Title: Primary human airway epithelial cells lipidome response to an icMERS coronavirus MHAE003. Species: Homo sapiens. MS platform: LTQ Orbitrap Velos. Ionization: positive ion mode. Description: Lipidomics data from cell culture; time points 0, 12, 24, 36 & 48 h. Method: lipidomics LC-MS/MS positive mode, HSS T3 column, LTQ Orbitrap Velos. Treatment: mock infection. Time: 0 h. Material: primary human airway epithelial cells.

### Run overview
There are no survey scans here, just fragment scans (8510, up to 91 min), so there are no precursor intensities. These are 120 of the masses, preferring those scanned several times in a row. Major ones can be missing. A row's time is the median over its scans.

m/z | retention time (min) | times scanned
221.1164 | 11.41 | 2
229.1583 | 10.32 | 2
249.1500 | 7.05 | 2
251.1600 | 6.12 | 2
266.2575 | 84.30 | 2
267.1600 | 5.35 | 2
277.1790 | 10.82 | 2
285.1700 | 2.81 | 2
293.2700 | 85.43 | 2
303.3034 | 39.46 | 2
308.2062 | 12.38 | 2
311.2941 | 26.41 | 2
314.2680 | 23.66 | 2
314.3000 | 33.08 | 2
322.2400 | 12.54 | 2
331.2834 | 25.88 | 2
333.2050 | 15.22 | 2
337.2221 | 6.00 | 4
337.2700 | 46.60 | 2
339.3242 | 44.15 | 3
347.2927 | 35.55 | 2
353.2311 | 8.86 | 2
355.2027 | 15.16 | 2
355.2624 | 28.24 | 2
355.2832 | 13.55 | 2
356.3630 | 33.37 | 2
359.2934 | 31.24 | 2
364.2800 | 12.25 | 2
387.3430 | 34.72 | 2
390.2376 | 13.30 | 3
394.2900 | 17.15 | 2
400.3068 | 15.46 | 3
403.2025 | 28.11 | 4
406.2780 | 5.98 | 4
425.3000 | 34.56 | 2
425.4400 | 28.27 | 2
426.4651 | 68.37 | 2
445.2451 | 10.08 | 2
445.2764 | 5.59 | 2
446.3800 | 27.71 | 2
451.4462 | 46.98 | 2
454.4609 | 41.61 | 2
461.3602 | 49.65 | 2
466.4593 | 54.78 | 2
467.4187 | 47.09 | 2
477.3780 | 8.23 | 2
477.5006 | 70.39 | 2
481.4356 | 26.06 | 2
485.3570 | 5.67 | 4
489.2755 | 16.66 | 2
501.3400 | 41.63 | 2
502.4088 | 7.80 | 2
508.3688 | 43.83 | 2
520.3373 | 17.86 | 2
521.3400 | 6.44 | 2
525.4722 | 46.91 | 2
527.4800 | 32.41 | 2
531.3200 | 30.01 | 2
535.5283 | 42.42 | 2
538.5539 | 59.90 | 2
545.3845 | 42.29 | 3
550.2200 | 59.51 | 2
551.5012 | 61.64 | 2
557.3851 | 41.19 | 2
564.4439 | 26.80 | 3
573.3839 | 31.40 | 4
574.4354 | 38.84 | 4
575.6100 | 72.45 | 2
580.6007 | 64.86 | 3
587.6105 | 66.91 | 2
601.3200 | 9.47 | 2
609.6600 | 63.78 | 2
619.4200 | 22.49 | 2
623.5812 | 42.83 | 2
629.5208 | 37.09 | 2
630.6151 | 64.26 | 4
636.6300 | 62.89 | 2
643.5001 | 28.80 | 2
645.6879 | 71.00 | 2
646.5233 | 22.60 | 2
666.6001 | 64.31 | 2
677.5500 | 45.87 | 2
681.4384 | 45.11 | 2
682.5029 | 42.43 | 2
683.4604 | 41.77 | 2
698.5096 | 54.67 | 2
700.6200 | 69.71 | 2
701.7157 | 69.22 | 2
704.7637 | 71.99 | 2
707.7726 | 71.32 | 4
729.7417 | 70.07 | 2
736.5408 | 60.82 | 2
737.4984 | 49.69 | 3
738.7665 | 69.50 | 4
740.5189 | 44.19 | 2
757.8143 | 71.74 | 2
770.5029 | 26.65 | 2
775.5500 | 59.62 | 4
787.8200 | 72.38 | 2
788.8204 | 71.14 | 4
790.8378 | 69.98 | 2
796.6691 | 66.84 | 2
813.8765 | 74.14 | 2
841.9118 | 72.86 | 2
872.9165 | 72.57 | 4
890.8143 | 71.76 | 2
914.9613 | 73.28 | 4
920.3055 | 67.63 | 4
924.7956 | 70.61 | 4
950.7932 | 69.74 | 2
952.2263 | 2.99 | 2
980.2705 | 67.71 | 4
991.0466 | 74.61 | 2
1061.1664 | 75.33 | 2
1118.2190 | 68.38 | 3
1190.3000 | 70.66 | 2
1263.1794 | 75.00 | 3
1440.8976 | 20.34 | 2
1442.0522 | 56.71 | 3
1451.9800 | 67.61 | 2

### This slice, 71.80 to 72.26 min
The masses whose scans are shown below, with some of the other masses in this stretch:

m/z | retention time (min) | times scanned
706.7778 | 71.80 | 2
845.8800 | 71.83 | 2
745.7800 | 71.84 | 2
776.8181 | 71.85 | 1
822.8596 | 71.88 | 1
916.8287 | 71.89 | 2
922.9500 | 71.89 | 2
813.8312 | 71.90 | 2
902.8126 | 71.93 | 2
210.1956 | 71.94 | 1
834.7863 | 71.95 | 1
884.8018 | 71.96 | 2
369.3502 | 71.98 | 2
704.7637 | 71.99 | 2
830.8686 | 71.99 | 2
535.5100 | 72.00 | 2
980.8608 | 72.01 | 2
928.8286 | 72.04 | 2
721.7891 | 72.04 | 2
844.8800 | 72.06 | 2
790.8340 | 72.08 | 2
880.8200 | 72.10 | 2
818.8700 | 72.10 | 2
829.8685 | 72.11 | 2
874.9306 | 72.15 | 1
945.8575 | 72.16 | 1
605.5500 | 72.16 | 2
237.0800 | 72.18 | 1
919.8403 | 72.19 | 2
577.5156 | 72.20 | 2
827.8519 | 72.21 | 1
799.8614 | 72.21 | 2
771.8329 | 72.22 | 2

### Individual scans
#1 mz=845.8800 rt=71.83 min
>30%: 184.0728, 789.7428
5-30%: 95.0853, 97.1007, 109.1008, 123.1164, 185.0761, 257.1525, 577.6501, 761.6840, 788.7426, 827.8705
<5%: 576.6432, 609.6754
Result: Neutral losses: H2O to 827.8705. Fragments with one fitting formula: 123.1164 C9H15+, 109.1008 C8H13+, 97.1007 C7H13+, 95.0853 C7H11+.

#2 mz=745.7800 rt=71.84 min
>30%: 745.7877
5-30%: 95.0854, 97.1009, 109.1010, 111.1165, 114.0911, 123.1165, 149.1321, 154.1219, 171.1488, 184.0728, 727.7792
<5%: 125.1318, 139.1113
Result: Fragments with one fitting formula: 123.1165 C9H15+, 111.1165 C8H15+, 109.1010 C8H13+, 97.1009 C7H13+, 95.0854 C7H11+.

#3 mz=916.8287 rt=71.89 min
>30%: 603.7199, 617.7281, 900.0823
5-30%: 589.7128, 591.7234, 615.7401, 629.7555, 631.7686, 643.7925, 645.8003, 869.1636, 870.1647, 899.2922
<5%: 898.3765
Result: Tentative composition C58H110NO6+. This scan alone may not settle the call.

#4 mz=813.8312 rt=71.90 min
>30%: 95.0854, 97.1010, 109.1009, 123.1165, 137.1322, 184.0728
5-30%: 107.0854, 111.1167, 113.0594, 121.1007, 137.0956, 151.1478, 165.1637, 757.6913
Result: Fragments with one fitting formula: 137.1322 C10H17+, 123.1165 C9H15+, 109.1009 C8H13+, 97.1010 C7H13+, 95.0854 C7H11+.

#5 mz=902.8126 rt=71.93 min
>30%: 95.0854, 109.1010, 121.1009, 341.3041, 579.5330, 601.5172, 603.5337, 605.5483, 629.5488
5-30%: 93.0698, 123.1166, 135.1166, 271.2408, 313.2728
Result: Level 3: TG 54:3 | C57H104O6 | [M+NH4]+.

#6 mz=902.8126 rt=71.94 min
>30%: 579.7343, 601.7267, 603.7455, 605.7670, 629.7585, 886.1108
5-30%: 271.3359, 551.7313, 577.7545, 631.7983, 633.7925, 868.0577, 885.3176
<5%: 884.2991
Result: Ion formula C57H108NO6+; adduct and structure open.

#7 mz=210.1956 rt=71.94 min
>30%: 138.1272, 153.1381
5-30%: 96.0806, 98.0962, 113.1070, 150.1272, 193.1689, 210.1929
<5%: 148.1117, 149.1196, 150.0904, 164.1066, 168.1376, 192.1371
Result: Likely formula C12H23N3 ([M+H]+, ion C12H24N3+). Confidence 0.85.

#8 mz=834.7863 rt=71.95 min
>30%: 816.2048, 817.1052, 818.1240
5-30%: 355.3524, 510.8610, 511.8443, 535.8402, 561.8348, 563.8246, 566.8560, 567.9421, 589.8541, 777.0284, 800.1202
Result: Tentative composition C53H104NO5+.

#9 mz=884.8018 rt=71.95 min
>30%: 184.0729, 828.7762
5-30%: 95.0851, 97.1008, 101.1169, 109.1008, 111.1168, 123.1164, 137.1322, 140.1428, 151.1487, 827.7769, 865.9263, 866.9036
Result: Fragments with one fitting formula: 140.1428 C9H18N+, 137.1322 C10H17+, 123.1164 C9H15+, 109.1008 C8H13+, 95.0851 C7H11+.

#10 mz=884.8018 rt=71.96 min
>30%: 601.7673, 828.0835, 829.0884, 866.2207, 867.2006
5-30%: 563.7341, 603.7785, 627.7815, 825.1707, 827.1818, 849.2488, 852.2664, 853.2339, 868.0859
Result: Tentative composition C57H106NO5+. This scan alone may not settle the call.

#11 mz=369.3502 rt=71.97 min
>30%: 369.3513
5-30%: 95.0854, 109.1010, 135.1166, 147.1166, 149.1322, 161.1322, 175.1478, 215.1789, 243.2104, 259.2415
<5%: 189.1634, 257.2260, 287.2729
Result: Ion formula C27H45+; adduct and structure open. Confidence 1.00.

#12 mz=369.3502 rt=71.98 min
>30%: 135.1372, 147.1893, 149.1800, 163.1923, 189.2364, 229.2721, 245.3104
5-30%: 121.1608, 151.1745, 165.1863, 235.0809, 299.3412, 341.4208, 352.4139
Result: Ion formula C27H45+; adduct and structure open. This scan alone may not settle the call. Some main peaks are unassigned, so the spectrum may be mixed.

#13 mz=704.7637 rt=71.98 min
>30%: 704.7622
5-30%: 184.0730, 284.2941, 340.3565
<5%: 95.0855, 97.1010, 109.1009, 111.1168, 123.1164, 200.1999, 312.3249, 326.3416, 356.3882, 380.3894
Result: Fragments with one fitting formula: 123.1164 C9H15+, 111.1168 C8H15+, 109.1009 C8H13+, 97.1010 C7H13+, 95.0855 C7H11+.

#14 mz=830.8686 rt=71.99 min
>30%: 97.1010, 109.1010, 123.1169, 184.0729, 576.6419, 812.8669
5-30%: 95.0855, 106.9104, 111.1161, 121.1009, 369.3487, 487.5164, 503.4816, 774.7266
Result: Fragments with one fitting formula: 123.1169 C9H15+, 111.1161 C8H15+, 109.1010 C8H13+, 97.1010 C7H13+, 95.0855 C7H11+.

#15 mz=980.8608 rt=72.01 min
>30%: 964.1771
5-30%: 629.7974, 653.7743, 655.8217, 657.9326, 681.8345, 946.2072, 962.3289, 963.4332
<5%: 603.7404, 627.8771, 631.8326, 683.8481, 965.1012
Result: Tentative composition C63H114NO6+. Some main peaks are unassigned, so the spectrum may be mixed.

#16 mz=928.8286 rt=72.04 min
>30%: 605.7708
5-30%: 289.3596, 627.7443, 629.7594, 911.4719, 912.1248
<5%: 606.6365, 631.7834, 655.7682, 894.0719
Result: Tentative composition C59H110NO6+.

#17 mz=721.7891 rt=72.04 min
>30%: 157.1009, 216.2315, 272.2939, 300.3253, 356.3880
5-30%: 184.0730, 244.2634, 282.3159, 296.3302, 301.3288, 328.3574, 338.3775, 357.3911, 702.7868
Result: Formula candidates: C48H101N2O+, score 0.11. Fragments with one fitting formula: 157.1009 C12H13+.

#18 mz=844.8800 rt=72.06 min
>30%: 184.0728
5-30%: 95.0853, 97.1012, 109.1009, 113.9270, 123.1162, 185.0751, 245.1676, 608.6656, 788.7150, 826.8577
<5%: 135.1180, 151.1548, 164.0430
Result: Fragments with one fitting formula: 123.1162 C9H15+, 109.1009 C8H13+, 97.1012 C7H13+, 95.0853 C7H11+.

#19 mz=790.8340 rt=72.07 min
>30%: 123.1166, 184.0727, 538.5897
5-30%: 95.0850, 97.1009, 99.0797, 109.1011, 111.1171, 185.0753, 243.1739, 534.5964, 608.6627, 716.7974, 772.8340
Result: Fragments with one fitting formula: 123.1166 C9H15+, 111.1171 C8H15+, 109.1011 C8H13+, 97.1009 C7H13+, 95.0850 C7H11+.

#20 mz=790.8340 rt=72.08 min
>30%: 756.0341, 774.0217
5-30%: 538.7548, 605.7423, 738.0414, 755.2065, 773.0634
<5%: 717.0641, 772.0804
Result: Tentative composition C53H108NO2+. This scan alone may not settle the call. Some main peaks are unassigned, so the spectrum may be mixed.

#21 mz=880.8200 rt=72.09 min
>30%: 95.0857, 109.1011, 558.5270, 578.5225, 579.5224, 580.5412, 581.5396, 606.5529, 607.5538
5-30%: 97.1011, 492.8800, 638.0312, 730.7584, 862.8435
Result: Fragments with one fitting formula: 109.1011 C8H13+, 97.1011 C7H13+, 95.0857 C7H11+.

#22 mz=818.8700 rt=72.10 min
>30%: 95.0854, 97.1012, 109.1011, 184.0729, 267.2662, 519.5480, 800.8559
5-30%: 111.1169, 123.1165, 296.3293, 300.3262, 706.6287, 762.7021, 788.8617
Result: Neutral losses: CH2O to 788.8617. Fragments with one fitting formula: 123.1165 C9H15+, 111.1169 C8H15+, 109.1011 C8H13+, 97.1012 C7H13+, 95.0854 C7H11+.

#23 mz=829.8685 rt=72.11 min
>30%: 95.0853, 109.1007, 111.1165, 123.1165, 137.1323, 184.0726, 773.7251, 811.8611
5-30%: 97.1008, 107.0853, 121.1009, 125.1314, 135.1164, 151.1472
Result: Neutral losses: H2O to 811.8611. Fragments with one fitting formula: 137.1323 C10H17+, 123.1165 C9H15+, 111.1165 C8H15+, 109.1007 C8H13+, 95.0853 C7H11+.

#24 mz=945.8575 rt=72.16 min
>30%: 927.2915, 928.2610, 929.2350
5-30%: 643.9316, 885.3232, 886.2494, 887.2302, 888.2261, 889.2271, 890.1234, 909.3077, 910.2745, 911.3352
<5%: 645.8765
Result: Tentative composition C59H113N2O6+. This ion alone may not settle the call. Some main peaks are unassigned, so the spectrum may be mixed.

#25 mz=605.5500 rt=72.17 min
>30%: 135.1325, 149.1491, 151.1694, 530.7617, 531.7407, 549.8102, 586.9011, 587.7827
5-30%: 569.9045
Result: Ion formula C39H73O4+; adduct and structure open. This scan alone may not settle the call.

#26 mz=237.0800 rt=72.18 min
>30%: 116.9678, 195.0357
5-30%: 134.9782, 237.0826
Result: Reads as inorganic or metal-containing ion. Confidence 0.93.

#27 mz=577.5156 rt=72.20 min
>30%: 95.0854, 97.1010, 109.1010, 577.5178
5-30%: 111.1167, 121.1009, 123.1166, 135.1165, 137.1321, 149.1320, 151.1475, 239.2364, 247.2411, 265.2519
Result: Ion formula C37H69O4+; adduct and structure open. Confidence 1.00.

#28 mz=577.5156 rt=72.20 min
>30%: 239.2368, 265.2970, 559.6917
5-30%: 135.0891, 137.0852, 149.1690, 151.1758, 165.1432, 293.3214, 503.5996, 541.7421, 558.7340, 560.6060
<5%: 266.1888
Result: Ion formula C37H69O4+; adduct and structure open. This scan alone may not settle the call.

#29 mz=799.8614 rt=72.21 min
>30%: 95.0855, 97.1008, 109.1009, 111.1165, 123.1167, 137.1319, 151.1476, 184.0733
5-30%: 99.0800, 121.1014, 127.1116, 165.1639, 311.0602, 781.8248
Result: Fragments with one fitting formula: 137.1319 C10H17+, 123.1167 C9H15+, 109.1009 C8H13+, 97.1008 C7H13+, 95.0855 C7H11+.

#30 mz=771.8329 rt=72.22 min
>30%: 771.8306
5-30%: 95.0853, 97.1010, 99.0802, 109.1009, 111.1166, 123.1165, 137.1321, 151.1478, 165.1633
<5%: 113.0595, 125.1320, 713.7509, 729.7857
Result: Neutral losses: C3H6 to 729.7857. Fragments with one fitting formula: 123.1165 C9H15+, 111.1166 C8H15+, 109.1009 C8H13+, 97.1010 C7H13+, 95.0853 C7H11+.

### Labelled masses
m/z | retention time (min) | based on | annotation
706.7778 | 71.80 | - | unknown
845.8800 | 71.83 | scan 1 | unknown
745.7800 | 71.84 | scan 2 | unknown
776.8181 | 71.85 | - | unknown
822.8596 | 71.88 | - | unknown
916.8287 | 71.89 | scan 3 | tentatively C58H110NO6+
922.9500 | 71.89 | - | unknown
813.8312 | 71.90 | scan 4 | unknown
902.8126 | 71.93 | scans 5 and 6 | TG 54:3, C57H104O6 [M+NH4]+
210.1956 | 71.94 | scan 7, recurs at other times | probably C12H23N3 [M+H]+ (perhaps background, or a peak's tail)
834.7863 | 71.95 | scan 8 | tentatively C53H104NO5+
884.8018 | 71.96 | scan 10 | tentatively C57H106NO5+
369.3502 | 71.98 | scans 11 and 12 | C27H45+
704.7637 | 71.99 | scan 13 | unknown
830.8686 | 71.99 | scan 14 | unknown
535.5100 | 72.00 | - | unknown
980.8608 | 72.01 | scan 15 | tentatively C63H114NO6+ (the spectrum may be mixed)
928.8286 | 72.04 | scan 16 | tentatively C59H110NO6+
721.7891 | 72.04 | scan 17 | unknown
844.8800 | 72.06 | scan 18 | unknown
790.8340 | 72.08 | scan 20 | tentatively C53H108NO2+ (the spectrum may be mixed)
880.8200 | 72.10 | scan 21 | unknown
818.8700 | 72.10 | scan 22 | unknown
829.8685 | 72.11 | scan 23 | unknown
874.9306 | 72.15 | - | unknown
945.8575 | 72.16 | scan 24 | tentatively C59H113N2O6+ (the spectrum may be mixed)
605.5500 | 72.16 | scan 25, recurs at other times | probably C39H73O4+ (perhaps background, or a peak's tail)
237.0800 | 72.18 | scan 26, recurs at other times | probably an inorganic or metal-containing ion (perhaps background, or a peak's tail)
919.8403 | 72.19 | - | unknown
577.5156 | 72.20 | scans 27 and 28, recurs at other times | C37H69O4+ (perhaps background, or a peak's tail)
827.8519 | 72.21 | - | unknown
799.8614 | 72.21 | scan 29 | unknown
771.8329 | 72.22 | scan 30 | unknown